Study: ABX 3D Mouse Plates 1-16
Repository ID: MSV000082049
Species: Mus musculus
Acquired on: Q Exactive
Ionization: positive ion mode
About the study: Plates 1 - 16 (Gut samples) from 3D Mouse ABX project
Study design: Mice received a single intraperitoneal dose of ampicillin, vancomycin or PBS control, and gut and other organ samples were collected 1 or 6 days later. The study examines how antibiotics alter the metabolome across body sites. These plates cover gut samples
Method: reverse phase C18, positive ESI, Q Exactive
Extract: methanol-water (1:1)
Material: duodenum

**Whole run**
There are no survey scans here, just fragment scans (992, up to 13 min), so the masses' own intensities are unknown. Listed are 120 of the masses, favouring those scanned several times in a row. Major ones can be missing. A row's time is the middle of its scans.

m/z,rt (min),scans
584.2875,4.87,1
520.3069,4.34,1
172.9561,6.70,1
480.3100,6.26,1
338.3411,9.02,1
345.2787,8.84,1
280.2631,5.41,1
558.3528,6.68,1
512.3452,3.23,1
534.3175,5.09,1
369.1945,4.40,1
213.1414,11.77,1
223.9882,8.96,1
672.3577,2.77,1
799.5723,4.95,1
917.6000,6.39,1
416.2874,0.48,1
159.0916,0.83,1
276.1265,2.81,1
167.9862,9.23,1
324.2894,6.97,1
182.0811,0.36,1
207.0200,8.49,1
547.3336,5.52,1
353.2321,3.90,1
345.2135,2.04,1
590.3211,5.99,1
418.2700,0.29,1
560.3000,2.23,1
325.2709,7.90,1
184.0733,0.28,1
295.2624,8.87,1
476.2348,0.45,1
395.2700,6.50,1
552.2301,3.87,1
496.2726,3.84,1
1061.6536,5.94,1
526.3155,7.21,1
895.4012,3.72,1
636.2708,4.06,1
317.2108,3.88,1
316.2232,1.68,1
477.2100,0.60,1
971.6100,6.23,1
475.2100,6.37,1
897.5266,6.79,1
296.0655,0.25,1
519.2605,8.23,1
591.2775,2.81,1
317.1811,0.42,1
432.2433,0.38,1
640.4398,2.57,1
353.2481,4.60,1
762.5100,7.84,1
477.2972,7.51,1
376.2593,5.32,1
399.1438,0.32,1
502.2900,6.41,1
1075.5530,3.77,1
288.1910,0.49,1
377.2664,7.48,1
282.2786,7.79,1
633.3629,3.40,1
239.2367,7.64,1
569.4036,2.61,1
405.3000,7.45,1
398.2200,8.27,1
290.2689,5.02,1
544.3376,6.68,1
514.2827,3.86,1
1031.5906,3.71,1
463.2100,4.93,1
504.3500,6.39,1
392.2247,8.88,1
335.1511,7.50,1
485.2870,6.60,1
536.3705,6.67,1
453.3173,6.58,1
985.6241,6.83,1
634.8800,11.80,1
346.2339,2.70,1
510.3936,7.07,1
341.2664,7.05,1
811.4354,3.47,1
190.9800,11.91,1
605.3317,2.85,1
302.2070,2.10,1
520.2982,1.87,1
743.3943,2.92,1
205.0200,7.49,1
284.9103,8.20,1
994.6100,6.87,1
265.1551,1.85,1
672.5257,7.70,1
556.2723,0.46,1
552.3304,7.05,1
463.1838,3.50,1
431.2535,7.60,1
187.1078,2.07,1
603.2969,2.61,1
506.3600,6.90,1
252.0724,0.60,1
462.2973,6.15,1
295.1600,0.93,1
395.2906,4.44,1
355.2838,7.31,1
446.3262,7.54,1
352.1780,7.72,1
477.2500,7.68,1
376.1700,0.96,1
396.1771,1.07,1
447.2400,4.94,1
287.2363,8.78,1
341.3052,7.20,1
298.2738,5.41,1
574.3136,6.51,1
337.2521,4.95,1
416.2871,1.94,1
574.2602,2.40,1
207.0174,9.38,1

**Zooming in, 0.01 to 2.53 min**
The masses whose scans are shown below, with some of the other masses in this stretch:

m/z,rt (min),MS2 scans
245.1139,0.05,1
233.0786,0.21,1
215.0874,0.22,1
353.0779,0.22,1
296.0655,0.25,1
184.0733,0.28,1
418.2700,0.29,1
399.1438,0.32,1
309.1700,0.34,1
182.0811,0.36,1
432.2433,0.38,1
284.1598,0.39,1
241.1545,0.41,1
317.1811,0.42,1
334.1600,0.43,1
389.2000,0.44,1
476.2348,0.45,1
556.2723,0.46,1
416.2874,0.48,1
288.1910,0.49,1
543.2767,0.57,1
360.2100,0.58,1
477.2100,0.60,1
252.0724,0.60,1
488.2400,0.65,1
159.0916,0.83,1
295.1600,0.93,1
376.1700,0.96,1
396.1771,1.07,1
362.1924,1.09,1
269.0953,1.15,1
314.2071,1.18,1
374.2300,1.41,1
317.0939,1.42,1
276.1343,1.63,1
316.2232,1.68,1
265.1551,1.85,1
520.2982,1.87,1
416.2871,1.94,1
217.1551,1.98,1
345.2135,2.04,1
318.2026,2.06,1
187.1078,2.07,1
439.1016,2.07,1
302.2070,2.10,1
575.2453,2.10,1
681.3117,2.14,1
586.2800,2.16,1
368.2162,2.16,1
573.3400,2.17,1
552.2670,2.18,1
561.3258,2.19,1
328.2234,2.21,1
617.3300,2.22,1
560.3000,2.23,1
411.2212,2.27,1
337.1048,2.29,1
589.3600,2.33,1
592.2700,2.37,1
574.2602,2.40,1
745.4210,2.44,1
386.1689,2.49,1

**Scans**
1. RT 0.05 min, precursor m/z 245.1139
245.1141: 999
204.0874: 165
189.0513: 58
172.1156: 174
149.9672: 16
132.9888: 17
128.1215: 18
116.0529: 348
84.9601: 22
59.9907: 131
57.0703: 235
Ion formula probably C11H21N2S2+. Estimated probability 0.84.
Peak formulas, by exact mass:
- 57.0703: C4H9+
- 59.9907: CH2NS+
- 116.0529: C5H10NS+
- 132.9888: C3H5N2S2+
- 172.1156: C9H18NS+
- 189.0513: C7H13N2S2+
- 204.0874: C9H18NS2+
- 245.1141: C11H21N2S2+ (precursor)

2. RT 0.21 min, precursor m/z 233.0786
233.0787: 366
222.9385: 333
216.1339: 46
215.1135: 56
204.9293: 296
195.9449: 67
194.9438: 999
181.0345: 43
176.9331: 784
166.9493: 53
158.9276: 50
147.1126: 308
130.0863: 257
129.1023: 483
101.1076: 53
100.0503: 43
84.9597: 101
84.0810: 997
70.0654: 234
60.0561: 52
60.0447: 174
Likely inorganic or metal-containing ion. This scan alone may not settle the call. Estimated probability 0.78.

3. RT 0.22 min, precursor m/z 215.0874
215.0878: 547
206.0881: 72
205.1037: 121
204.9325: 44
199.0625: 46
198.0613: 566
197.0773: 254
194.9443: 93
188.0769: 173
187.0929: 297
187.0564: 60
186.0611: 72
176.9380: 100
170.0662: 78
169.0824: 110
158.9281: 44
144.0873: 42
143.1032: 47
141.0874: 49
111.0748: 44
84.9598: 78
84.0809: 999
Precursor loses NH3 to 198.0613, H2O to 197.0773, HCN to 188.0769, CO to 187.0929.

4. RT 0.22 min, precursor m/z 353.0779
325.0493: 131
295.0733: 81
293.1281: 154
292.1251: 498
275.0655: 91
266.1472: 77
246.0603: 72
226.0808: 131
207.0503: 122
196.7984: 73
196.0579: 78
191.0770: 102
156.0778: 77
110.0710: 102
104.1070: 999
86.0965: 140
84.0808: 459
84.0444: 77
Fragments with one fitting formula: 110.0710 C5H8N3+, 104.1070 C5H14NO+, 86.0965 C5H12N+, 84.0808 C5H10N+, 84.0444 C4H6NO+. Possible markers: 104.1070 (choline), 84.0808 (lysine or pipecolate immonium).

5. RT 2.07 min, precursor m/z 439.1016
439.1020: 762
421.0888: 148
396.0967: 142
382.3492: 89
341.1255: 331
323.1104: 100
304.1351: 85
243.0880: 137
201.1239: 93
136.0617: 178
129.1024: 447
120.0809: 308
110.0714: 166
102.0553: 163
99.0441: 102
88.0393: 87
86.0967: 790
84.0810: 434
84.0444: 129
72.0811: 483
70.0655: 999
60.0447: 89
Ion C17H20N4O8P+, likely [M+H]+ of C17H19N4O8P; structure open. This scan alone may not settle the call. Estimated probability 0.76.
Possible structures (probability):
- Cc1cc2nc3c(O)nc(=O)nc-3n(CC(O)C(O)C3COP(=O)(O)O3)c2cc1C as [M+H]+ 0.14
- flavin mononucleotide, Cc1cc2nc3c(O)nc(=O)nc-3n(CC(O)C(O)C(O)COP(=O)(O)O)c2cc1C as [M+H-H2O]+ 0.03
- other 0.83
Peak formulas, by exact mass:
- 60.0447: C2H6NO+
- 70.0655: C4H8N+
- 72.0811: C4H10N+
- 84.0444: C4H6NO+
- 84.0810: C5H10N+
- 86.0967: C5H12N+
- 88.0393: C3H6NO2+
- 99.0441: C5H7O2+
- 102.0553: C4H8NO2+
- 110.0714: C5H8N3+
- 120.0809: C8H10N+
- 129.1024: C6H13N2O+
- 243.0880: C12H11N4O2+
- 341.1255: C17H17N4O4+
- 396.0967: C16H19N3O7P+
- 439.1020: C17H20N4O8P+ (precursor)

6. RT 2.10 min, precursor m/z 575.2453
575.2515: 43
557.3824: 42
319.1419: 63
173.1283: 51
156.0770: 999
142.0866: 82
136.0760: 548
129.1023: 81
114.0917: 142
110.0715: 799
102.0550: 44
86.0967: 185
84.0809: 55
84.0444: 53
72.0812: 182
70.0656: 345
Ion C26H35N6O9+, likely [M+H]+ of C26H34N6O9; structure open. Estimated probability 0.99.
Possible structures for C26H34N6O9 [M+H]+ (probability):
- CC(=O)NC(C(=O)NC(CC(=O)O)C(=O)NC(Cc1ccc(O)cc1)C(=O)NC(Cc1cnc[nH]1)C(=O)O)C(C)C (in silico) 0.11
- other 0.89
Peak formulas, by exact mass:
- 70.0656: C4H8N+
- 72.0812: C4H10N+
- 84.0444: C4H6NO+
- 84.0809: C5H10N+
- 86.0967: C5H12N+
- 102.0550: C4H8NO2+
- 110.0715: C5H8N3+
- 114.0917: C6H12NO+
- 129.1023: C6H13N2O+
- 136.0760: C8H10NO+
- 142.0866: C7H12NO2+
- 156.0770: C6H10N3O2+
- 173.1283: C8H17N2O2+
- 575.2515: C26H35N6O9+ (precursor)

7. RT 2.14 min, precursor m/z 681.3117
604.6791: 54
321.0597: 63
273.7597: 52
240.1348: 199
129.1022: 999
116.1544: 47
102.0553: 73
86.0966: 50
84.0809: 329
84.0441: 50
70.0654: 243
Ion formula probably C30H45N6O12+. This scan alone may not settle the call. Estimated probability 0.64.
Peak formulas, by exact mass:
- 70.0654: C4H8N+
- 84.0441: C4H6NO+
- 84.0809: C5H10N+
- 86.0966: C5H12N+
- 102.0553: C4H8NO2+
- 129.1022: C6H13N2O+
- 240.1348: C11H18N3O3+

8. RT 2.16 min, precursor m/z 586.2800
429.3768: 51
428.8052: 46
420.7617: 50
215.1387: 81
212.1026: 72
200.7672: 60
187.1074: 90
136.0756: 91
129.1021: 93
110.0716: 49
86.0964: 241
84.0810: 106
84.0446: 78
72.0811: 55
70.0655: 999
Fragments with one fitting formula: 136.0756 C8H10NO+, 129.1021 C6H13N2O+, 86.0964 C5H12N+, 84.0810 C5H10N+, 84.0446 C4H6NO+, 72.0811 C4H10N+, 70.0655 C4H8N+. Possible markers: 86.0964 (leucine or isoleucine immonium), 70.0655 (proline immonium).

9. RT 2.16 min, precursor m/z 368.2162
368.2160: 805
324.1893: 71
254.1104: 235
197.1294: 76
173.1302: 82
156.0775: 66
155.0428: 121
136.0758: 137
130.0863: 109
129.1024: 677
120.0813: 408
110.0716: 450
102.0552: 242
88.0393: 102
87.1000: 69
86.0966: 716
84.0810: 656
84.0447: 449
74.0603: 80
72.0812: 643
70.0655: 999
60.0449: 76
Fragments with one fitting formula: 136.0758 C8H10NO+, 130.0863 C6H12NO2+, 129.1024 C6H13N2O+, 120.0813 C8H10N+, 110.0716 C5H8N3+, 102.0552 C4H8NO2+, 88.0393 C3H6NO2+, 86.0966 C5H12N+, 84.0810 C5H10N+, 84.0447 C4H6NO+, 74.0603 C3H8NO+, 72.0812 C4H10N+, 70.0655 C4H8N+, 60.0449 C2H6NO+. Possible markers: 120.0813 (phenylalanine immonium), 110.0716 (histidine immonium), 86.0966 (leucine or isoleucine immonium).

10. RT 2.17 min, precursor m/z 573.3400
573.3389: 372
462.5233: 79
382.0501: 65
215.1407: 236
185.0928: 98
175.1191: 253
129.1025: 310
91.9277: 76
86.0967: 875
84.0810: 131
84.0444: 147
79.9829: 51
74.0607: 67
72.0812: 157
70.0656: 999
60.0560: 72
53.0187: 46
Fragments with one fitting formula: 129.1025 C6H13N2O+, 86.0967 C5H12N+, 84.0810 C5H10N+, 84.0444 C4H6NO+, 74.0607 C3H8NO+, 72.0812 C4H10N+, 70.0656 C4H8N+. Possible markers: 86.0967 (leucine or isoleucine immonium), 70.0656 (proline immonium).

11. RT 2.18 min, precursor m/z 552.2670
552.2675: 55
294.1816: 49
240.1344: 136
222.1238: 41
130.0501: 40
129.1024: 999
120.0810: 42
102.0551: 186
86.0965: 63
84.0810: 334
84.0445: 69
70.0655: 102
Ion formula probably C25H38N5O9+. This scan alone may not settle the call. Estimated probability 0.88.
Peak formulas, by exact mass:
- 70.0655: C4H8N+
- 84.0445: C4H6NO+
- 84.0810: C5H10N+
- 86.0965: C5H12N+
- 102.0551: C4H8NO2+
- 120.0810: C8H10N+
- 129.1024: C6H13N2O+
- 130.0501: C5H8NO3+
- 222.1238: C11H16N3O2+
- 240.1344: C11H18N3O3+
- 294.1816: C15H24N3O3+
- 552.2675: C25H38N5O9+ (precursor)

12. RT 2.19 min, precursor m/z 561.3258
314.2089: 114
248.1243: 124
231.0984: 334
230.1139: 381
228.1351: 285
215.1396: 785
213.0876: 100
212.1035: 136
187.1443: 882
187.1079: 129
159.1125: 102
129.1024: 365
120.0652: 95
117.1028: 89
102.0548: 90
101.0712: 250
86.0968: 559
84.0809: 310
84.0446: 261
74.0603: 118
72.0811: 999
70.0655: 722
Ion C24H45N6O9+, likely [M+H]+ of C24H44N6O9; structure open. Estimated probability 0.71.
Peak formulas, by exact mass:
- 70.0655: C4H8N+
- 72.0811: C4H10N+
- 74.0603: C3H8NO+
- 84.0446: C4H6NO+
- 84.0809: C5H10N+
- 86.0968: C5H12N+
- 101.0712: C4H9N2O+
- 102.0548: C4H8NO2+
- 117.1028: C5H13N2O+
- 120.0652: C4H10NO3+
- 129.1024: C6H13N2O+
- 159.1125: C7H15N2O2+
- 187.1079: C8H15N2O3+
- 187.1443: C9H19N2O2+
- 212.1035: C9H14N3O3+
- 215.1396: C10H19N2O3+
- 228.1351: C10H18N3O3+
- 230.1139: C9H16N3O4+
- 248.1243: C9H18N3O5+

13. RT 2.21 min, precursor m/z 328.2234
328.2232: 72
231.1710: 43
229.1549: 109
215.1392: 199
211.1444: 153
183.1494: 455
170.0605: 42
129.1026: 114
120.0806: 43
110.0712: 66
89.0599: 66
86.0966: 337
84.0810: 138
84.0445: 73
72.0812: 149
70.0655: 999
Ion C16H30N3O4+, likely [M+H]+ of C16H29N3O4; structure open. Estimated probability 0.96.
Possible structures for C16H29N3O4 [M+H]+ (probability):
- Ile-Pro-Val, CCC(C)C(N)C(=O)N1CCCC1C(=O)NC(C(=O)O)C(C)C 0.28
- Leu-Pro-Val, CC(C)CC(N)C(=O)N1CCCC1C(=O)NC(C(=O)O)C(C)C 0.10
- CCC(C)C(NC(=O)C1CCCN1C(=O)C(N)C(C)C)C(=O)O 0.03
- other 0.59
Peak formulas, by exact mass:
- 70.0655: C4H8N+
- 72.0812: C4H10N+
- 84.0445: C4H6NO+
- 84.0810: C5H10N+
- 86.0966: C5H12N+
- 110.0712: C5H8N3+
- 120.0806: C8H10N+
- 129.1026: C6H13N2O+
- 170.0605: C11H8NO+
- 183.1494: C10H19N2O+
- 211.1444: C11H19N2O2+
- 215.1392: C10H19N2O3+
- 229.1549: C11H21N2O3+
- 231.1710: C11H23N2O3+
- 328.2232: C16H30N3O4+ (precursor)

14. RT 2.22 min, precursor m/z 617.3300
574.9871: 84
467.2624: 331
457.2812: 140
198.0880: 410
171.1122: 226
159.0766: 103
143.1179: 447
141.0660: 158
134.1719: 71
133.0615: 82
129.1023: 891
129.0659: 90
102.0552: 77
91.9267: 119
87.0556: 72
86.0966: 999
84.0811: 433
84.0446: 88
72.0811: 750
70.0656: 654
Fragments with one fitting formula: 159.0766 C6H11N2O3+, 143.1179 C7H15N2O+, 141.0660 C6H9N2O2+, 129.1023 C6H13N2O+, 129.0659 C5H9N2O2+, 102.0552 C4H8NO2+, 87.0556 C3H7N2O+, 86.0966 C5H12N+, 84.0811 C5H10N+, 84.0446 C4H6NO+, 72.0811 C4H10N+, 70.0656 C4H8N+. Possible markers: 86.0966 (leucine or isoleucine immonium), 84.0811 (lysine or pipecolate immonium), 70.0656 (proline immonium).

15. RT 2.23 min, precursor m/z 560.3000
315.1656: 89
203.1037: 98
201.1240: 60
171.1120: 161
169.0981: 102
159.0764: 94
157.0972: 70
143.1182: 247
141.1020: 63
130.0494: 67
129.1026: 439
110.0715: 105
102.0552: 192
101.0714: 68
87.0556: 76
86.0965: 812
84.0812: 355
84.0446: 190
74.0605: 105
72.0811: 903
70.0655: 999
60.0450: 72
Fragments with one fitting formula: 159.0764 C6H11N2O3+, 157.0972 C7H13N2O2+, 143.1182 C7H15N2O+, 130.0494 C5H8NO3+, 129.1026 C6H13N2O+, 110.0715 C5H8N3+, 102.0552 C4H8NO2+, 101.0714 C4H9N2O+, 87.0556 C3H7N2O+, 86.0965 C5H12N+, 84.0812 C5H10N+, 84.0446 C4H6NO+, 74.0605 C3H8NO+, 72.0811 C4H10N+, 70.0655 C4H8N+, 60.0450 C2H6NO+. Possible markers: 86.0965 (leucine or isoleucine immonium), 84.0812 (lysine or pipecolate immonium), 84.0446 (glutamate or glutamine fragment).

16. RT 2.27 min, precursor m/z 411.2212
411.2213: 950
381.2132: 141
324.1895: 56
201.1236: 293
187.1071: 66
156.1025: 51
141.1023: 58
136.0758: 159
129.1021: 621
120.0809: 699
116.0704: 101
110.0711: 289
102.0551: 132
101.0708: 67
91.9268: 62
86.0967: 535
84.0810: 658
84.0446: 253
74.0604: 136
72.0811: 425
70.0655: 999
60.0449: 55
Fragments with one fitting formula: 156.1025 C8H14NO2+, 141.1023 C7H13N2O+, 136.0758 C8H10NO+, 129.1021 C6H13N2O+, 120.0809 C8H10N+, 116.0704 C5H10NO2+, 110.0711 C5H8N3+, 102.0551 C4H8NO2+, 101.0708 C4H9N2O+, 86.0967 C5H12N+, 84.0810 C5H10N+, 84.0446 C4H6NO+, 74.0604 C3H8NO+, 72.0811 C4H10N+, 70.0655 C4H8N+, 60.0449 C2H6NO+. Possible markers: 136.0758 (tyrosine immonium), 120.0809 (phenylalanine immonium), 110.0711 (histidine immonium).

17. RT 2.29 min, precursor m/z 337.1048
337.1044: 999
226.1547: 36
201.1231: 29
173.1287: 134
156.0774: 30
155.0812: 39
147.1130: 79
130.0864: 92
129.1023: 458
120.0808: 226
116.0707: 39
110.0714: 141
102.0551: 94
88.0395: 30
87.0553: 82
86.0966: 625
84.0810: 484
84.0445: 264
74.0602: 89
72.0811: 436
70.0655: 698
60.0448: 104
Fragments with one fitting formula: 173.1287 C8H17N2O2+, 147.1130 C6H15N2O2+, 130.0864 C6H12NO2+, 129.1023 C6H13N2O+, 120.0808 C8H10N+, 116.0707 C5H10NO2+, 110.0714 C5H8N3+, 102.0551 C4H8NO2+, 87.0553 C3H7N2O+, 86.0966 C5H12N+, 84.0810 C5H10N+, 84.0445 C4H6NO+, 74.0602 C3H8NO+, 72.0811 C4H10N+, 70.0655 C4H8N+, 60.0448 C2H6NO+. Possible markers: 120.0808 (phenylalanine immonium), 110.0714 (histidine immonium), 86.0966 (leucine or isoleucine immonium).

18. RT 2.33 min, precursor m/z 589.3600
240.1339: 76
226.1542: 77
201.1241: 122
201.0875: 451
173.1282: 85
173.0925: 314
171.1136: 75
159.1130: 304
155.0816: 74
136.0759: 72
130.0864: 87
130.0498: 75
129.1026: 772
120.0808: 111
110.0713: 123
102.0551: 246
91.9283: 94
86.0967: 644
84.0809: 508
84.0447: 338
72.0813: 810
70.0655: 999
Fragments with one fitting formula: 173.0925 C7H13N2O3+, 159.1130 C7H15N2O2+, 155.0816 C7H11N2O2+, 136.0759 C8H10NO+, 130.0864 C6H12NO2+, 130.0498 C5H8NO3+, 129.1026 C6H13N2O+, 120.0808 C8H10N+, 110.0713 C5H8N3+, 102.0551 C4H8NO2+, 86.0967 C5H12N+, 84.0809 C5H10N+, 84.0447 C4H6NO+, 72.0813 C4H10N+, 70.0655 C4H8N+. Possible markers: 86.0967 (leucine or isoleucine immonium), 84.0809 (lysine or pipecolate immonium), 84.0447 (glutamate or glutamine fragment). Tentative formulas, best first: C31H49N4O7+ 0.08.

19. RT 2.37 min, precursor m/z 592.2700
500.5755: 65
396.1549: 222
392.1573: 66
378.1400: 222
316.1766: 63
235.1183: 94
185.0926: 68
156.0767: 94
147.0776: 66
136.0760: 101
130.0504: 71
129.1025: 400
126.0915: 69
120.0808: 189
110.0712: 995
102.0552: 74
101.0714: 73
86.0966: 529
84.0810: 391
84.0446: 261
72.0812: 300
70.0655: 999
Ion formula probably C24H39N7NaO9+. This ion alone may not settle the call. Estimated probability 0.63.
Peak formulas, by exact mass:
- 70.0655: C4H8N+
- 72.0812: C4H10N+
- 84.0446: C4H6NO+
- 84.0810: C5H10N+
- 86.0966: C5H12N+
- 101.0714: C4H9N2O+
- 102.0552: C4H8NO2+
- 110.0712: C5H8N3+
- 120.0808: C8H10N+
- 126.0915: C7H12NO+
- 129.1025: C6H13N2O+
- 130.0504: C5H8NO3+
- 136.0760: C8H10NO+
- 156.0767: C6H10N3O2+
- 185.0926: C8H13N2O3+
- 392.1573: C17H22N5O6+

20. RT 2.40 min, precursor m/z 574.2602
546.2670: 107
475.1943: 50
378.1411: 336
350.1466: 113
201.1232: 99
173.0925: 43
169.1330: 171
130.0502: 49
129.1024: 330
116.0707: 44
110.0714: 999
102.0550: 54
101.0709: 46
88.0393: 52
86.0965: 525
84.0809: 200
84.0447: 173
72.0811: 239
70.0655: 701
Precursor loses CO to 546.2670. Fragments with one fitting formula: 129.1024 C6H13N2O+, 110.0714 C5H8N3+, 102.0550 C4H8NO2+, 88.0393 C3H6NO2+, 86.0965 C5H12N+, 84.0809 C5H10N+, 84.0447 C4H6NO+, 72.0811 C4H10N+, 70.0655 C4H8N+. Possible markers: 110.0714 (histidine immonium), 86.0965 (leucine or isoleucine immonium), 84.0809 (lysine or pipecolate immonium). Tentative formulas, best first: C25H40N3O12+ 0.26.

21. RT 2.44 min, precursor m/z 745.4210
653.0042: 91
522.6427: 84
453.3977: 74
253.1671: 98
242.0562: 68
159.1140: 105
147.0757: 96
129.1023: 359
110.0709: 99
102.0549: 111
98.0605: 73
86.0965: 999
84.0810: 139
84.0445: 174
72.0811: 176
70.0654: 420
Fragments with one fitting formula: 129.1023 C6H13N2O+, 110.0709 C5H8N3+, 102.0549 C4H8NO2+, 98.0605 C5H8NO+, 86.0965 C5H12N+, 84.0810 C5H10N+, 84.0445 C4H6NO+, 72.0811 C4H10N+, 70.0654 C4H8N+. Possible markers: 86.0965 (leucine or isoleucine immonium), 84.0445 (glutamate or glutamine fragment), 70.0654 (proline immonium).

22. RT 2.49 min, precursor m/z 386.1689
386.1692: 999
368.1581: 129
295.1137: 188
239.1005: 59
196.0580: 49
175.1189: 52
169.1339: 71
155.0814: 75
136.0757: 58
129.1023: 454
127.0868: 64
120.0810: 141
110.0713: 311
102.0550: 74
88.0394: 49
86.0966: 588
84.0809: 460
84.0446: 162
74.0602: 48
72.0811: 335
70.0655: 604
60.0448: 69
Ion formula probably C20H24N3O5+. This ion alone may not settle the call. Estimated probability 0.67.
Peak formulas, by exact mass:
- 60.0448: C2H6NO+
- 70.0655: C4H8N+
- 72.0811: C4H10N+
- 74.0602: C3H8NO+
- 84.0446: C4H6NO+
- 84.0809: C5H10N+
- 86.0966: C5H12N+
- 88.0394: C3H6NO2+
- 102.0550: C4H8NO2+
- 110.0713: C5H8N3+
- 120.0810: C8H10N+
- 127.0868: C6H11N2O+
- 129.1023: C6H13N2O+
- 136.0757: C8H10NO+
- 155.0814: C7H11N2O2+
- 169.1339: C9H17N2O+
- 386.1692: C20H24N3O5+ (precursor)

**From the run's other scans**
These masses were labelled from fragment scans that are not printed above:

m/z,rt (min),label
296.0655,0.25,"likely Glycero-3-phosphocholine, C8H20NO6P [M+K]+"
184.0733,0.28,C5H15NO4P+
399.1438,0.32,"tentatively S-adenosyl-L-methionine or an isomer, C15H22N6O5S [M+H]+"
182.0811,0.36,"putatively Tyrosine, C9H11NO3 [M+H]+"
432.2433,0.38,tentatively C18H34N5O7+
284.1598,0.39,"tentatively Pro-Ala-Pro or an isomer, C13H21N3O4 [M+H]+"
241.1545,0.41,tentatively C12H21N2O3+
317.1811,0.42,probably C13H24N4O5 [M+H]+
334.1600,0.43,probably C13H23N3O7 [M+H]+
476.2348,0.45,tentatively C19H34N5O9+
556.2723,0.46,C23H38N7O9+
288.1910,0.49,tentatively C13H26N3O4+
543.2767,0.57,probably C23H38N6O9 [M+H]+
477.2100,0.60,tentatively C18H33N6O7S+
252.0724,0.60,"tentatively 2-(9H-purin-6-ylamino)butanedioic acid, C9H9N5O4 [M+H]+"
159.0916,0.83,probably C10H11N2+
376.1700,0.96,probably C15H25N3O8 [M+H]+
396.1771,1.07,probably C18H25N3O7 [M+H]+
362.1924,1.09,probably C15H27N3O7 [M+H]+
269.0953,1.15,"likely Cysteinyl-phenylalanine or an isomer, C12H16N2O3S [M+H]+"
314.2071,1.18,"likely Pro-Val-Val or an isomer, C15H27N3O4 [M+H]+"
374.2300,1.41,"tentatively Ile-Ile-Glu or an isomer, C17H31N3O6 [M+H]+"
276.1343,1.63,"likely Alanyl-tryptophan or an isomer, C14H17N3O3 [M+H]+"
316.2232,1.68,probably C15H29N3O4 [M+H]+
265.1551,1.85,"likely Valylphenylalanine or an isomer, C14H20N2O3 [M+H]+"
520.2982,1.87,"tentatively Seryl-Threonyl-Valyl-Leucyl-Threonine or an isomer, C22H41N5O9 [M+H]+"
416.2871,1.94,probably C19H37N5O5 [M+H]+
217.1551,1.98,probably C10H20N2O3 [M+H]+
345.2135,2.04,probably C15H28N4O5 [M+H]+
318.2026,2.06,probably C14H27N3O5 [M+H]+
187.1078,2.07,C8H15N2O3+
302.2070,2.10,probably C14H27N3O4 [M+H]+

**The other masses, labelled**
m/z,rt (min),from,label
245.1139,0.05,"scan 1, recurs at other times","tentatively C11H21N2S2+ (perhaps background, or a peak's tail)"
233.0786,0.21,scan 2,probably an inorganic or metal-containing ion
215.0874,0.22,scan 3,unknown
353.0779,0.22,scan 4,unknown
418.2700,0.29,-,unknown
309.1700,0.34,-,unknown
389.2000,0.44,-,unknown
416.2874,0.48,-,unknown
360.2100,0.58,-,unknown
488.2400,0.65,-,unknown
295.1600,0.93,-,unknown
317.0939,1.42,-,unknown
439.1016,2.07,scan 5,probably C17H19N4O8P [M+H]+
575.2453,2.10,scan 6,probably C26H34N6O9 [M+H]+
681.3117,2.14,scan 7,tentatively C30H45N6O12+
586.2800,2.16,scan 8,unknown
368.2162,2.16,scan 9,unknown
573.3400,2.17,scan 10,unknown
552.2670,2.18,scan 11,tentatively C25H38N5O9+
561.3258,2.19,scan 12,probably C24H44N6O9 [M+H]+
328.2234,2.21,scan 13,probably C16H29N3O4 [M+H]+
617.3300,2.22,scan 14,unknown
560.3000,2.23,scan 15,unknown
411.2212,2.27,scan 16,unknown
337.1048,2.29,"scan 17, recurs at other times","unknown (perhaps background, or a peak's tail)"
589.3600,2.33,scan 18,unknown
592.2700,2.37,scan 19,tentatively C24H39N7NaO9+
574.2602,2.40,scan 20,unknown
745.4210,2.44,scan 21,unknown
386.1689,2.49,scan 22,tentatively C20H24N3O5+